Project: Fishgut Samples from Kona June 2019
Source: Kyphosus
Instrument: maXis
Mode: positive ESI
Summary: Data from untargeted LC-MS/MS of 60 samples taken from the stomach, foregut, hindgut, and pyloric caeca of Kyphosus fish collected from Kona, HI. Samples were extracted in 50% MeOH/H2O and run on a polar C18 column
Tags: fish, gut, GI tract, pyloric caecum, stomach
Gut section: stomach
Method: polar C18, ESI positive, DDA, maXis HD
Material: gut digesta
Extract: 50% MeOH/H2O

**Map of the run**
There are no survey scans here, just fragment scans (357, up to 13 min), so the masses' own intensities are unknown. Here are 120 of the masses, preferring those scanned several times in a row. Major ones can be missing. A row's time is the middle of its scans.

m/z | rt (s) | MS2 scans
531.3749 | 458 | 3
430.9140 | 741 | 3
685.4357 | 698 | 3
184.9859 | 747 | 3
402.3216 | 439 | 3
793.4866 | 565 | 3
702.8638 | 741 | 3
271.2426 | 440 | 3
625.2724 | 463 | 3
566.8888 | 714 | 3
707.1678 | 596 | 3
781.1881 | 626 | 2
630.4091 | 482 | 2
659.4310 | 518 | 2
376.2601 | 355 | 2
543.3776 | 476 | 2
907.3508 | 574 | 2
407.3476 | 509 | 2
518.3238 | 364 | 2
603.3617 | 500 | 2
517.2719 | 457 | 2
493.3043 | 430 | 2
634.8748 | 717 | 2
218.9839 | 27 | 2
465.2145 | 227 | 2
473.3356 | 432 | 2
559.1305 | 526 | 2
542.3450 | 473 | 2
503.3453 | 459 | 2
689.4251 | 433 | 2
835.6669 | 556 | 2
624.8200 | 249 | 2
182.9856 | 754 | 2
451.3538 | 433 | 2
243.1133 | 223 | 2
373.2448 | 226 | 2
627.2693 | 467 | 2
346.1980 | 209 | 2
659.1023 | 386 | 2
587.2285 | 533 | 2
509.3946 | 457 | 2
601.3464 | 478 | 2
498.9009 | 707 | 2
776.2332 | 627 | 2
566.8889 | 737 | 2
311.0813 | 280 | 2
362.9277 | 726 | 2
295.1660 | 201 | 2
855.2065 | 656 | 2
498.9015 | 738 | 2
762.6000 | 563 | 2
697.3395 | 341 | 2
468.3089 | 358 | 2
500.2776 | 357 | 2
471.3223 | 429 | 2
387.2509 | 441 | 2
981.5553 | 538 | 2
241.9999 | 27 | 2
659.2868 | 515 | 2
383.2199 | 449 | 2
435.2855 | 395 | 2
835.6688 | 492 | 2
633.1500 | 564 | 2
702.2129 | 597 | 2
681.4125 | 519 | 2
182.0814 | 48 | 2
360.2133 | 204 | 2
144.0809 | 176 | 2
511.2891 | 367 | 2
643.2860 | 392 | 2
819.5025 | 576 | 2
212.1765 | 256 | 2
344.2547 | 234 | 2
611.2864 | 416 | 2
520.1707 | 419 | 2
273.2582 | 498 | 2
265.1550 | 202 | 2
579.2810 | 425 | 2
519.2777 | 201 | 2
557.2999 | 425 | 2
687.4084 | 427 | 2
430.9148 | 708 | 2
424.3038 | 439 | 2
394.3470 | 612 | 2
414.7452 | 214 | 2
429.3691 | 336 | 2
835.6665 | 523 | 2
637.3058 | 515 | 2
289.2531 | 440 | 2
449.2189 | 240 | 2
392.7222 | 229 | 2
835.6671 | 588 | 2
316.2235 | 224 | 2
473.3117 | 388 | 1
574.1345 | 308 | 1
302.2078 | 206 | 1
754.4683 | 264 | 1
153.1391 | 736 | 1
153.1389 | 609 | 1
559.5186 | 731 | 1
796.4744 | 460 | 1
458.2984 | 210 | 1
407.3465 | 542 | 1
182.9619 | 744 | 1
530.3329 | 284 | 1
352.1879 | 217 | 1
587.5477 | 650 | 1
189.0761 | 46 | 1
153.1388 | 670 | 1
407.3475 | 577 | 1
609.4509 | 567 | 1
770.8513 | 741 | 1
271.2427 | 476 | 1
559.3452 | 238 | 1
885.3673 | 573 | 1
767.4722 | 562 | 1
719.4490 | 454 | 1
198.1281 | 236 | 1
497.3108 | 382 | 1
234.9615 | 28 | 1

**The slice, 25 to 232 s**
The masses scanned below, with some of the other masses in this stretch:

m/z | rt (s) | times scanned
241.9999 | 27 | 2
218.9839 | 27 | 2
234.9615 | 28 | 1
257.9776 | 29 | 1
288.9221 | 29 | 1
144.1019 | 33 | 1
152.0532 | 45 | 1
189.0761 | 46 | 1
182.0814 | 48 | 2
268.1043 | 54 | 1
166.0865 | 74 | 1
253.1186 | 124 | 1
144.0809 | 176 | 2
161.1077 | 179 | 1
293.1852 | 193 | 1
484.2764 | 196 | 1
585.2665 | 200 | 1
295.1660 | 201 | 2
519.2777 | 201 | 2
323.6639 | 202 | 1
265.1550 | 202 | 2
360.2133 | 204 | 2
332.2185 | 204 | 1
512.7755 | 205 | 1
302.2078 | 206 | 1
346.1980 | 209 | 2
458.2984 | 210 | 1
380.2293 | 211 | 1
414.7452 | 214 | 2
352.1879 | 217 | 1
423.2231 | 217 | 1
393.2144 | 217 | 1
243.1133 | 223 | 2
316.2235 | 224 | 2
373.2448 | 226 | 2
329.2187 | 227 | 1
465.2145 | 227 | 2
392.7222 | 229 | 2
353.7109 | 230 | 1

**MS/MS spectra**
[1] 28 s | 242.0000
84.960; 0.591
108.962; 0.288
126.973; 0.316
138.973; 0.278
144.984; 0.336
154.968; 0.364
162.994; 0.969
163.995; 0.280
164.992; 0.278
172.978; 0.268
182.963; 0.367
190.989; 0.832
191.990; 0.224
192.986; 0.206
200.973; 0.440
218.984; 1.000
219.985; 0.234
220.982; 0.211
Reads as inorganic or metal-containing ion.

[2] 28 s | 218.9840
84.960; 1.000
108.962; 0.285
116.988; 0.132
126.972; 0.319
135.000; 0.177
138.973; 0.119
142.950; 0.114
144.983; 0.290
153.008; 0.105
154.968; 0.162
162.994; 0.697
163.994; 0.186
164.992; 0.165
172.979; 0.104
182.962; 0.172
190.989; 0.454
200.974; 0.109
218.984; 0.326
Reads as inorganic or metal-containing ion.

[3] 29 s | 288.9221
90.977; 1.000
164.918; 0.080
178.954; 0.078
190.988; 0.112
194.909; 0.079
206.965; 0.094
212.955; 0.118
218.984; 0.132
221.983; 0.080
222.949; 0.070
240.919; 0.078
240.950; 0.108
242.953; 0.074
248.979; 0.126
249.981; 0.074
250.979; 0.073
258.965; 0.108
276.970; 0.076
Reads as inorganic or metal-containing ion.

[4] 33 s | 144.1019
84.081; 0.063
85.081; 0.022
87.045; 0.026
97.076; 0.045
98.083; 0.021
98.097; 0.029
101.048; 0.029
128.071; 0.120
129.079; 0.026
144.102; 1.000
The ion is C7H14NO2+.
Assigned peaks: 84.081 C5H10N+ (C2H4O2 lost); 87.045 C4H7O2+ (C3H7N lost); 98.097 C6H12N+ (CH2O2 lost); 128.071 C6H10NO2+ (CH4 lost); 144.102 C7H14NO2+ (precursor)

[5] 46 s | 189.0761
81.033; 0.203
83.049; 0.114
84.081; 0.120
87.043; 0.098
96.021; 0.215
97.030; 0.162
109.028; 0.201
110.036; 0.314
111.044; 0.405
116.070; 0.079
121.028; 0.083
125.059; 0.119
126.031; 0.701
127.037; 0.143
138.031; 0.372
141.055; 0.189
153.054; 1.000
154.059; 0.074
Mass differences fit 2 H2O to 153.054, CH2O2 + H2O to 125.059. By mass alone: 141.055 C7H9O3+, 111.044 C6H7O2+, 87.043 C4H7O2+, 84.081 C5H10N+. Formula: undetermined. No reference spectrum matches.

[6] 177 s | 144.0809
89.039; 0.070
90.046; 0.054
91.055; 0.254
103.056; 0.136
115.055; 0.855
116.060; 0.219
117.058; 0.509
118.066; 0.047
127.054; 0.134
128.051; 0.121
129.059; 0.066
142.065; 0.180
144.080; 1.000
The ion is C10H10N+. Class: Indoles and derivatives.
Assigned peaks: 89.039 C7H5+ (C3H5N lost); 91.055 C7H7+ (C3H3N lost); 115.055 C9H7+ (CH3N lost); 117.058 C8H7N+•; 127.054 C10H7+ (NH3 lost); 144.080 C10H10N+ (precursor)

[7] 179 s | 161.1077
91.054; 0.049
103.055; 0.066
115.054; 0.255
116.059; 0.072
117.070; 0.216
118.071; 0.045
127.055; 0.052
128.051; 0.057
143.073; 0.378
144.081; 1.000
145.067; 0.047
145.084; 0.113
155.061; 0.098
Likely Tryptamine, NCCc1c[nH]c2ccccc12 (C10H12N2, [M+H]+). Class: Indoles and derivatives.
Assigned peaks: 91.054 C7H7+ (C3H6N2 lost); 103.055 C8H7+ (C2H6N2 lost); 115.054 C9H7+ (CH6N2 lost); 117.070 C9H9+ (CH4N2 lost); 143.073 C10H9N+•; 144.081 C10H10N+ (NH3 lost)
Chance of each structure for C10H12N2 [M+H]+: Tryptamine, NCCc1c[nH]c2ccccc12: 83%; not listed: 17%

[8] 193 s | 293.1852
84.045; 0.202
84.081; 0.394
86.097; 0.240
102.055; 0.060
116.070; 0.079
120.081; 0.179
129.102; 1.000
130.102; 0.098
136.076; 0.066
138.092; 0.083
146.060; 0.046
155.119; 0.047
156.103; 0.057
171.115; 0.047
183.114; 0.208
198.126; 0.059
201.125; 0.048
By mass alone: 156.103 C8H14NO2+, 138.092 C8H12NO+, 120.081 C8H10N+, 116.070 C5H10NO2+, 102.055 C4H8NO2+, 86.097 C5H12N+, 84.081 C5H10N+, 84.045 C4H6NO+. Often a marker: 120.081 (phenylalanine immonium), 86.097 (leucine or isoleucine immonium), 84.081 (lysine or pipecolate immonium); isomers are possible. Formula candidates: C16H25N2O3+, score 0.23. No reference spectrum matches.

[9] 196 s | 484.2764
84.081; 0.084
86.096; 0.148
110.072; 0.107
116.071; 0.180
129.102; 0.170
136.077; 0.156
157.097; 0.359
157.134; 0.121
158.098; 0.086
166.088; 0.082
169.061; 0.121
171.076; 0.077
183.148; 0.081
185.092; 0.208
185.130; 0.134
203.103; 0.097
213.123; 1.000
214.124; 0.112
By mass alone: 171.076 C7H11N2O3+, 169.061 C7H9N2O3+, 157.134 C8H17N2O+, 157.097 C7H13N2O2+, 116.071 C5H10NO2+, 86.096 C5H12N+, 84.081 C5H10N+. Formula: undetermined. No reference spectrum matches.

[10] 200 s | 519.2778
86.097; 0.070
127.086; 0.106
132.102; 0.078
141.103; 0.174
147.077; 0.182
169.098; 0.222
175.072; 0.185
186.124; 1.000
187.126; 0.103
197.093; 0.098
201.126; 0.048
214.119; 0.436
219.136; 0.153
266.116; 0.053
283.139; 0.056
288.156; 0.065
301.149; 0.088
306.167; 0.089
By mass alone: 141.103 C7H13N2O+, 86.097 C5H12N+. Formula: undetermined. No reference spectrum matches.

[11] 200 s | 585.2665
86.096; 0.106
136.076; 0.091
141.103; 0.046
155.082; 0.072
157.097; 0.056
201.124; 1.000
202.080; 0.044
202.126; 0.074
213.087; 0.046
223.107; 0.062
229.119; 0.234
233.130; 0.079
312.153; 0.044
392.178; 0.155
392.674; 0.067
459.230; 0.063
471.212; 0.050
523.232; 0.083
By mass alone: 155.082 C7H11N2O2+, 136.076 C8H10NO+, 86.096 C5H12N+. Formula: undetermined. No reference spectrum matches.

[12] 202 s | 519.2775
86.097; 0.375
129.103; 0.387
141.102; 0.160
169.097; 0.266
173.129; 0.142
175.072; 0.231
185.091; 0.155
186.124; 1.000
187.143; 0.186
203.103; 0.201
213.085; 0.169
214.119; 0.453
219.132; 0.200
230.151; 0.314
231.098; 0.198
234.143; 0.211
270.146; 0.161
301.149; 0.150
By mass alone: 129.103 C6H13N2O+, 86.097 C5H12N+. Often a marker: 86.097 (leucine or isoleucine immonium); isomers are possible. Formula: undetermined. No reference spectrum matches.

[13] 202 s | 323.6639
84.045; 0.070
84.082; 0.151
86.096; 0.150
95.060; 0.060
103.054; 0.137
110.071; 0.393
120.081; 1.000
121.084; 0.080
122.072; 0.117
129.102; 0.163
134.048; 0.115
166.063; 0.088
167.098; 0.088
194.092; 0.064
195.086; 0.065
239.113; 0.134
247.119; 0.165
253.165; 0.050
By mass alone: 120.081 C8H10N+, 110.071 C5H8N3+, 103.054 C8H7+, 95.060 C5H7N2+, 86.096 C5H12N+, 84.082 C5H10N+, 84.045 C4H6NO+. Often a marker: 120.081 (phenylalanine immonium), 110.071 (histidine immonium), 84.082 (lysine or pipecolate immonium); isomers are possible. Formula: undetermined. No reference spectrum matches.

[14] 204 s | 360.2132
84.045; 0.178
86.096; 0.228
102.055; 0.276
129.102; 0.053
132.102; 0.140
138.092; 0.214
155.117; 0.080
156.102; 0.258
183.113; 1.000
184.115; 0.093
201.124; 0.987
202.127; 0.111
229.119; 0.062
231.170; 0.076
Tentatively Glu-Val-Leu, CC(C)CC(NC(=O)C(NC(=O)C(N)CCC(=O)O)C(C)C)C(=O)O or a related isomer (C16H29N3O6, [M+H]+).
Assigned peaks: 84.045 C4H6NO+; 86.096 C5H12N+; 102.055 C4H8NO2+; 129.102 C6H13N2O+; 132.102 C6H14NO2+; 138.092 C8H12NO+; 156.102 C8H14NO2+; 183.113 C9H15N2O2+ (C7H15NO4 lost); 201.124 C9H17N2O3+ (C7H13NO3 lost); 229.119 C10H17N2O4+ (C6H13NO2 lost); 231.170 C11H23N2O3+ (C5H7NO3 lost)
Chance of each structure for C16H29N3O6 [M+H]+: Glu-Val-Leu, CC(C)CC(NC(=O)C(NC(=O)C(N)CCC(=O)O)C(C)C)C(=O)O: 32%; Glu-Val-Ile, CCC(C)C(NC(=O)C(NC(=O)C(N)CCC(=O)O)C(C)C)C(=O)O: 11%; not listed: 57%

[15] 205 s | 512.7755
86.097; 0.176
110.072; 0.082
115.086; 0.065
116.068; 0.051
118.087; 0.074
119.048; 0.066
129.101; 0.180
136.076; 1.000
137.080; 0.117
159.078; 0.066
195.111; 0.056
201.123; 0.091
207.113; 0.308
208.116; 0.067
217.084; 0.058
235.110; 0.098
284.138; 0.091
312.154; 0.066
By mass alone: 136.076 C8H10NO+, 118.087 C5H12NO2+, 115.086 C5H11N2O+, 86.097 C5H12N+. Often a marker: 136.076 (tyrosine immonium), 86.097 (leucine or isoleucine immonium); isomers are possible. Formula: undetermined. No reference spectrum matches.

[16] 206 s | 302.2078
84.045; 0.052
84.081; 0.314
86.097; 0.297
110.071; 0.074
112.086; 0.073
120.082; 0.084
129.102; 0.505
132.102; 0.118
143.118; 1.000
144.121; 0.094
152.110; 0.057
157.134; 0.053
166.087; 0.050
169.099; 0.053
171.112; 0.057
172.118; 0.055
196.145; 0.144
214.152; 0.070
C14H28N3O4+; most likely C14H27N3O4 as [M+H]+. No structure assigned.
Assigned peaks: 84.045 C4H6NO+; 84.081 C5H10N+; 86.097 C5H12N+; 110.071 C5H8N3+ (C9H20O4 lost); 120.082 C8H10N+; 129.102 C6H13N2O+ (C8H15NO3 lost); 132.102 C6H14NO2+ (C8H14N2O2 lost); 143.118 C7H15N2O+ (C7H13NO3 lost); 157.134 C8H17N2O+ (C6H11NO3 lost); 166.087 C9H12NO2+; 196.145 C10H18N3O+ (C4H10O3 lost)

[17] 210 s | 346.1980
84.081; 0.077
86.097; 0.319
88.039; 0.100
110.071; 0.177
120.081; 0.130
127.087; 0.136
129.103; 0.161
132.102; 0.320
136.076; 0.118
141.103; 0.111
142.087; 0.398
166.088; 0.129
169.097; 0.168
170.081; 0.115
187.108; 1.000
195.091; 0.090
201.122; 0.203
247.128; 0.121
Tentatively Leu-Asp-Val, CC(C)CC(N)C(=O)NC(CC(=O)O)C(=O)NC(C(=O)O)C(C)C or a related isomer (C15H27N3O6, [M+H]+).
Assigned peaks: 84.081 C5H10N+; 86.097 C5H12N+; 88.039 C3H6NO2+; 110.071 C5H8N3+; 120.081 C8H10N+; 127.087 C6H11N2O+; 129.103 C6H13N2O+; 132.102 C6H14NO2+; 136.076 C8H10NO+; 141.103 C7H13N2O+; 142.087 C7H12NO2+; 169.097 C8H13N2O2+ (C7H15NO4 lost); 170.081 C8H12NO3+ (C7H16N2O3 lost); 187.108 C8H15N2O3+ (C7H13NO3 lost); 247.128 C10H19N2O5+ (C5H9NO lost)

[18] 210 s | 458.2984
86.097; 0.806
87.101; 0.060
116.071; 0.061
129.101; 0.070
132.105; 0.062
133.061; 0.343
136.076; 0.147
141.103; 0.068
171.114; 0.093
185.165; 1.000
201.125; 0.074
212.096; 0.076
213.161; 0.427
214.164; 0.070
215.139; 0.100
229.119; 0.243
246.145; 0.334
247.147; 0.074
C21H40N5O6+; most likely C21H39N5O6 as [M+H]+. No structure assigned.
Assigned peaks: 86.097 C5H12N+; 116.071 C5H10NO2+; 133.061 C4H9N2O3+; 136.076 C8H10NO+; 141.103 C7H13N2O+; 171.114 C8H15N2O2+; 185.165 C10H21N2O+; 213.161 C11H21N2O2+; 215.139 C10H19N2O3+; 229.119 C10H17N2O4+; 246.145 C10H20N3O4+

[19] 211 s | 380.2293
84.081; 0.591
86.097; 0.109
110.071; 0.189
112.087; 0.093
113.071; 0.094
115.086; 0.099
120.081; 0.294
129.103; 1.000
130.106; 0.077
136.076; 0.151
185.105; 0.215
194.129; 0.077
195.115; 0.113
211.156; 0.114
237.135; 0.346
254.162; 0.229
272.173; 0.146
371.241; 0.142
By mass alone: 136.076 C8H10NO+, 129.103 C6H13N2O+, 120.081 C8H10N+, 115.086 C5H11N2O+, 113.071 C5H9N2O+, 112.087 C5H10N3+, 86.097 C5H12N+, 84.081 C5H10N+. Often a marker: 136.076 (tyrosine immonium), 120.081 (phenylalanine immonium), 84.081 (lysine or pipecolate immonium); isomers are possible. Formula candidates: C18H30N5O4+, score 0.13. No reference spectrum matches.

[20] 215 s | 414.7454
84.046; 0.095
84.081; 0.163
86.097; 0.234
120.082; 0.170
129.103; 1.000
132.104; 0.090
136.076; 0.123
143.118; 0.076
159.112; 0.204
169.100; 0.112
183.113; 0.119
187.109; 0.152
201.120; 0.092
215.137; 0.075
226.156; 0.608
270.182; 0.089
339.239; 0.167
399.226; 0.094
By mass alone: 136.076 C8H10NO+, 129.103 C6H13N2O+, 120.082 C8H10N+, 86.097 C5H12N+, 84.081 C5H10N+. Often a marker: 120.082 (phenylalanine immonium), 86.097 (leucine or isoleucine immonium), 84.081 (lysine or pipecolate immonium); isomers are possible. Formula: undetermined. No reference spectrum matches.

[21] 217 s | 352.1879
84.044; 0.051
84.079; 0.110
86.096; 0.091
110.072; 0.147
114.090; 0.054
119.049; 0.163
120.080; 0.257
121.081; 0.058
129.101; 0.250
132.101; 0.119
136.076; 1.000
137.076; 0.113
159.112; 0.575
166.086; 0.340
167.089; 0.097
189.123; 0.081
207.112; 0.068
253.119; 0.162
C17H26N3O5+; most likely C17H25N3O5 as [M+H]+. No structure assigned.
Assigned peaks: 84.044 C4H6NO+; 86.096 C5H12N+; 110.072 C5H8N3+; 119.049 C8H7O+; 120.080 C8H10N+; 136.076 C8H10NO+; 159.112 C7H15N2O2+ (C10H11NO3 lost); 166.086 C9H12NO2+ (C8H14N2O3 lost); 189.123 C8H17N2O3+ (C9H9NO2 lost); 207.112 C11H15N2O2+ (C6H11NO3 lost); 253.119 C12H17N2O4+ (C5H9NO lost)

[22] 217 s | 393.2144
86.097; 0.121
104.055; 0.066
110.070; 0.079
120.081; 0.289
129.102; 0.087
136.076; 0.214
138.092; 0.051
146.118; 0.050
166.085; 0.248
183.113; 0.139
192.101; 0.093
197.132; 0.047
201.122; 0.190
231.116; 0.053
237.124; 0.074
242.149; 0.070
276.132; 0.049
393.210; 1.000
By mass alone: 146.118 C7H16NO2+, 136.076 C8H10NO+, 120.081 C8H10N+, 86.097 C5H12N+. Often a marker: 136.076 (tyrosine immonium), 120.081 (phenylalanine immonium), 86.097 (leucine or isoleucine immonium); isomers are possible. Formula: undetermined. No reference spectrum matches.

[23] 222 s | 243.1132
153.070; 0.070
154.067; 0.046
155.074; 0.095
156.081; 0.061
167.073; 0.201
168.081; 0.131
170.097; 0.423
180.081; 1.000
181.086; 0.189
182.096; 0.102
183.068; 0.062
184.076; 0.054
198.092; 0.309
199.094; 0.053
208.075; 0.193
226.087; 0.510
The ion is C14H15N2O2+.
Assigned peaks: 153.070 C12H9+ (C2H6N2O2 lost); 156.081 C11H10N+ (C3H5NO2 lost); 167.073 C12H9N+•; 168.081 C12H10N+ (C2H5NO2 lost); 170.097 C12H12N+ (C2H3NO2 lost); 180.081 C13H10N+ (CH5NO2 lost); 182.096 C13H12N+ (CH3NO2 lost); 184.076 C12H10NO+ (C2H5NO lost); 198.092 C13H12NO+ (CH3NO lost); 208.075 C14H10NO+ (H2O + NH3 lost); 226.087 C14H12NO2+ (NH3 lost)

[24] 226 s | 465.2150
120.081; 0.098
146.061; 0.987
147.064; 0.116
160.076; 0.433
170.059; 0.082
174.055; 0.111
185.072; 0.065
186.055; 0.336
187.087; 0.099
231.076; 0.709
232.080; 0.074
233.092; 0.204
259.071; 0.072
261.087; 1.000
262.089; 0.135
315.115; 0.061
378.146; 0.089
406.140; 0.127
Mass differences fit C3H9N to 406.140. By mass alone: 120.081 C8H10N+. Formula: undetermined. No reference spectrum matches.

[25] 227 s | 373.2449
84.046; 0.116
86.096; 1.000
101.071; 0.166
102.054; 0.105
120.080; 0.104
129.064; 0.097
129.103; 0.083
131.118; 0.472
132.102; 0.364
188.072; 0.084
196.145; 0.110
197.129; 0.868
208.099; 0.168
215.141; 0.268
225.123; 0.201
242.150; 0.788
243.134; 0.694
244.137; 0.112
Tentatively Gln-Leu-Ile, CCC(C)C(NC(=O)C(CC(C)C)NC(=O)C(N)CCC(N)=O)C(=O)O or a related isomer (C17H32N4O5, [M+H]+).
Assigned peaks: 86.096 C5H12N+; 101.071 C4H9N2O+; 102.054 C4H8NO2+; 120.080 C8H10N+; 129.103 C6H13N2O+; 131.118 C6H15N2O+; 132.102 C6H14NO2+; 188.072 C11H10NO2+; 196.145 C10H18N3O+ (C7H15NO4 lost); 197.129 C10H17N2O2+ (C7H16N2O3 lost); 225.123 C11H17N2O3+ (C6H16N2O2 lost); 242.150 C11H20N3O3+ (C6H13NO2 lost); 243.134 C11H19N2O4+ (C6H14N2O lost)

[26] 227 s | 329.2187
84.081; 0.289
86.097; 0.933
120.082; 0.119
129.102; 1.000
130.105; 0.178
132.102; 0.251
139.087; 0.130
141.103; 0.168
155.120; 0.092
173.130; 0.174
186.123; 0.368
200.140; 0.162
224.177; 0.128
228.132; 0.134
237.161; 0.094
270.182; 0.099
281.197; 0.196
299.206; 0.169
Tentative composition C15H29N4O4+.
Assigned peaks: 84.081 C5H10N+; 86.097 C5H12N+; 129.102 C6H13N2O+; 132.102 C6H14NO2+ (C9H15N3O2 lost); 139.087 C7H11N2O+ (C8H18N2O3 lost); 141.103 C7H13N2O+ (C8H16N2O3 lost); 186.123 C8H16N3O2+ (C7H13NO2 lost); 200.140 C9H18N3O2+ (C6H11NO2 lost); 224.177 C12H22N3O+ (C3H7NO3 lost); 237.161 C13H21N2O2+ (C2H8N2O2 lost); 270.182 C13H24N3O3+ (C2H5NO lost); 281.197 C14H25N4O2+ (CH4O2 lost)

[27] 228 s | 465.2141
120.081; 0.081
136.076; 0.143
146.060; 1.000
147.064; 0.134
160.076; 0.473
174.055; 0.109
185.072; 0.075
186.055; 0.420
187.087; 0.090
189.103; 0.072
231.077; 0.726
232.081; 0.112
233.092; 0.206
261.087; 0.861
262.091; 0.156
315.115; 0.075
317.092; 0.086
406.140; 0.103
Mass differences fit C3H9N to 406.140. By mass alone: 120.081 C8H10N+. Formula: undetermined. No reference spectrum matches.

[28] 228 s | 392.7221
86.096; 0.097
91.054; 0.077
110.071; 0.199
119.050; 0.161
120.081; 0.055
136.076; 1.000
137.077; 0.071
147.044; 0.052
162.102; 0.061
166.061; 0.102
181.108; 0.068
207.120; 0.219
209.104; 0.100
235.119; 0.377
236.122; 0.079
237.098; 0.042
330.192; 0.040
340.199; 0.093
By mass alone: 120.081 C8H10N+, 110.071 C5H8N3+, 91.054 C7H7+, 86.096 C5H12N+. Often a marker: 110.071 (histidine immonium); isomers are possible. Formula: undetermined. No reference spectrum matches.

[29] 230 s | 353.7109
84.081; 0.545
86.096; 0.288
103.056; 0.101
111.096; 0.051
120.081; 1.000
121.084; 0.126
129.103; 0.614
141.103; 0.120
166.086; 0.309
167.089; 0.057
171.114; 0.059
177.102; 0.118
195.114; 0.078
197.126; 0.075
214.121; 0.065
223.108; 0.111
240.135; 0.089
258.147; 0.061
By mass alone: 141.103 C7H13N2O+, 129.103 C6H13N2O+, 120.081 C8H10N+, 86.096 C5H12N+, 84.081 C5H10N+. Often a marker: 120.081 (phenylalanine immonium), 86.096 (leucine or isoleucine immonium), 84.081 (lysine or pipecolate immonium); isomers are possible. Formula: undetermined. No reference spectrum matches.

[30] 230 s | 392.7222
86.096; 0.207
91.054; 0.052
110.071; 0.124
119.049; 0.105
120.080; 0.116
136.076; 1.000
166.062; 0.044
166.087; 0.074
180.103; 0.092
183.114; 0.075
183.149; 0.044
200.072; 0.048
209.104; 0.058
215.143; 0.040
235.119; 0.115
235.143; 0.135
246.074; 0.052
By mass alone: 166.087 C9H12NO2+, 136.076 C8H10NO+, 120.080 C8H10N+, 91.054 C7H7+. Often a marker: 136.076 (tyrosine immonium); isomers are possible. Formula: undetermined. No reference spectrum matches.

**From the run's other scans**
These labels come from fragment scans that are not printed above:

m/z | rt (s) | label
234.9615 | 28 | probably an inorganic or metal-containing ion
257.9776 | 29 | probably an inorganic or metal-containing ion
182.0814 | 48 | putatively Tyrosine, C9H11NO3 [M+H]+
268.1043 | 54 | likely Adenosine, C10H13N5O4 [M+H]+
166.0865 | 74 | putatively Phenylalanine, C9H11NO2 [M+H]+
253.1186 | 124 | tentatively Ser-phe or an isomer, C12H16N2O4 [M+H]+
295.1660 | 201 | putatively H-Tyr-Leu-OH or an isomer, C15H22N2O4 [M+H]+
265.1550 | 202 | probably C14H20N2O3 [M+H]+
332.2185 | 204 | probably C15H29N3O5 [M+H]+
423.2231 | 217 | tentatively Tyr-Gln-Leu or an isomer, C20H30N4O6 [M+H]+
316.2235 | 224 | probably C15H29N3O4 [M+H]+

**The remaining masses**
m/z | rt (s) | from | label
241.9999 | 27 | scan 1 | probably an inorganic or metal-containing ion
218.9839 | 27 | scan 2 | probably an inorganic or metal-containing ion
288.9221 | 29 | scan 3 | probably an inorganic or metal-containing ion
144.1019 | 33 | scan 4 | C7H14NO2+
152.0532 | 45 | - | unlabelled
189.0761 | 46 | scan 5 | unlabelled
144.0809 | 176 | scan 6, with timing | probably [M+H-NH3]+ of the molecule that gives 161.1077 (likely Tryptamine)
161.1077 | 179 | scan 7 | likely Tryptamine, C10H12N2 [M+H]+
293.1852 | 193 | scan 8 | unlabelled
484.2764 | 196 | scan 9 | unlabelled
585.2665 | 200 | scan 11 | unlabelled
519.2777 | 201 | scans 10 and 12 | unlabelled
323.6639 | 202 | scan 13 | unlabelled
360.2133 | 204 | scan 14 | tentatively Glu-Val-Leu or an isomer, C16H29N3O6 [M+H]+
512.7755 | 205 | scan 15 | unlabelled
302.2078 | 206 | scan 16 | probably C14H27N3O4 [M+H]+
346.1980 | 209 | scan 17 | tentatively Leu-Asp-Val or an isomer, C15H27N3O6 [M+H]+
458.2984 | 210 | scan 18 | probably C21H39N5O6 [M+H]+
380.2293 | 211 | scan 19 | unlabelled
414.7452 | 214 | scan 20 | unlabelled
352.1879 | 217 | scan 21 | probably C17H25N3O5 [M+H]+
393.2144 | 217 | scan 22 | unlabelled
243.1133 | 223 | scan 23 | C14H15N2O2+
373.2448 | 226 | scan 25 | tentatively Gln-Leu-Ile or an isomer, C17H32N4O5 [M+H]+
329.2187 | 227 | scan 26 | tentatively C15H29N4O4+
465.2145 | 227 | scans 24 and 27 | unlabelled
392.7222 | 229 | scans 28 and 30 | unlabelled
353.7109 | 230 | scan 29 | unlabelled

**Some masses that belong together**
- At 179 s, 2 masses probably come from one molecule, likely Tryptamine (C10H12N2): 161.1077 [M+H]+ and 144.0809 [M+H-NH3]+.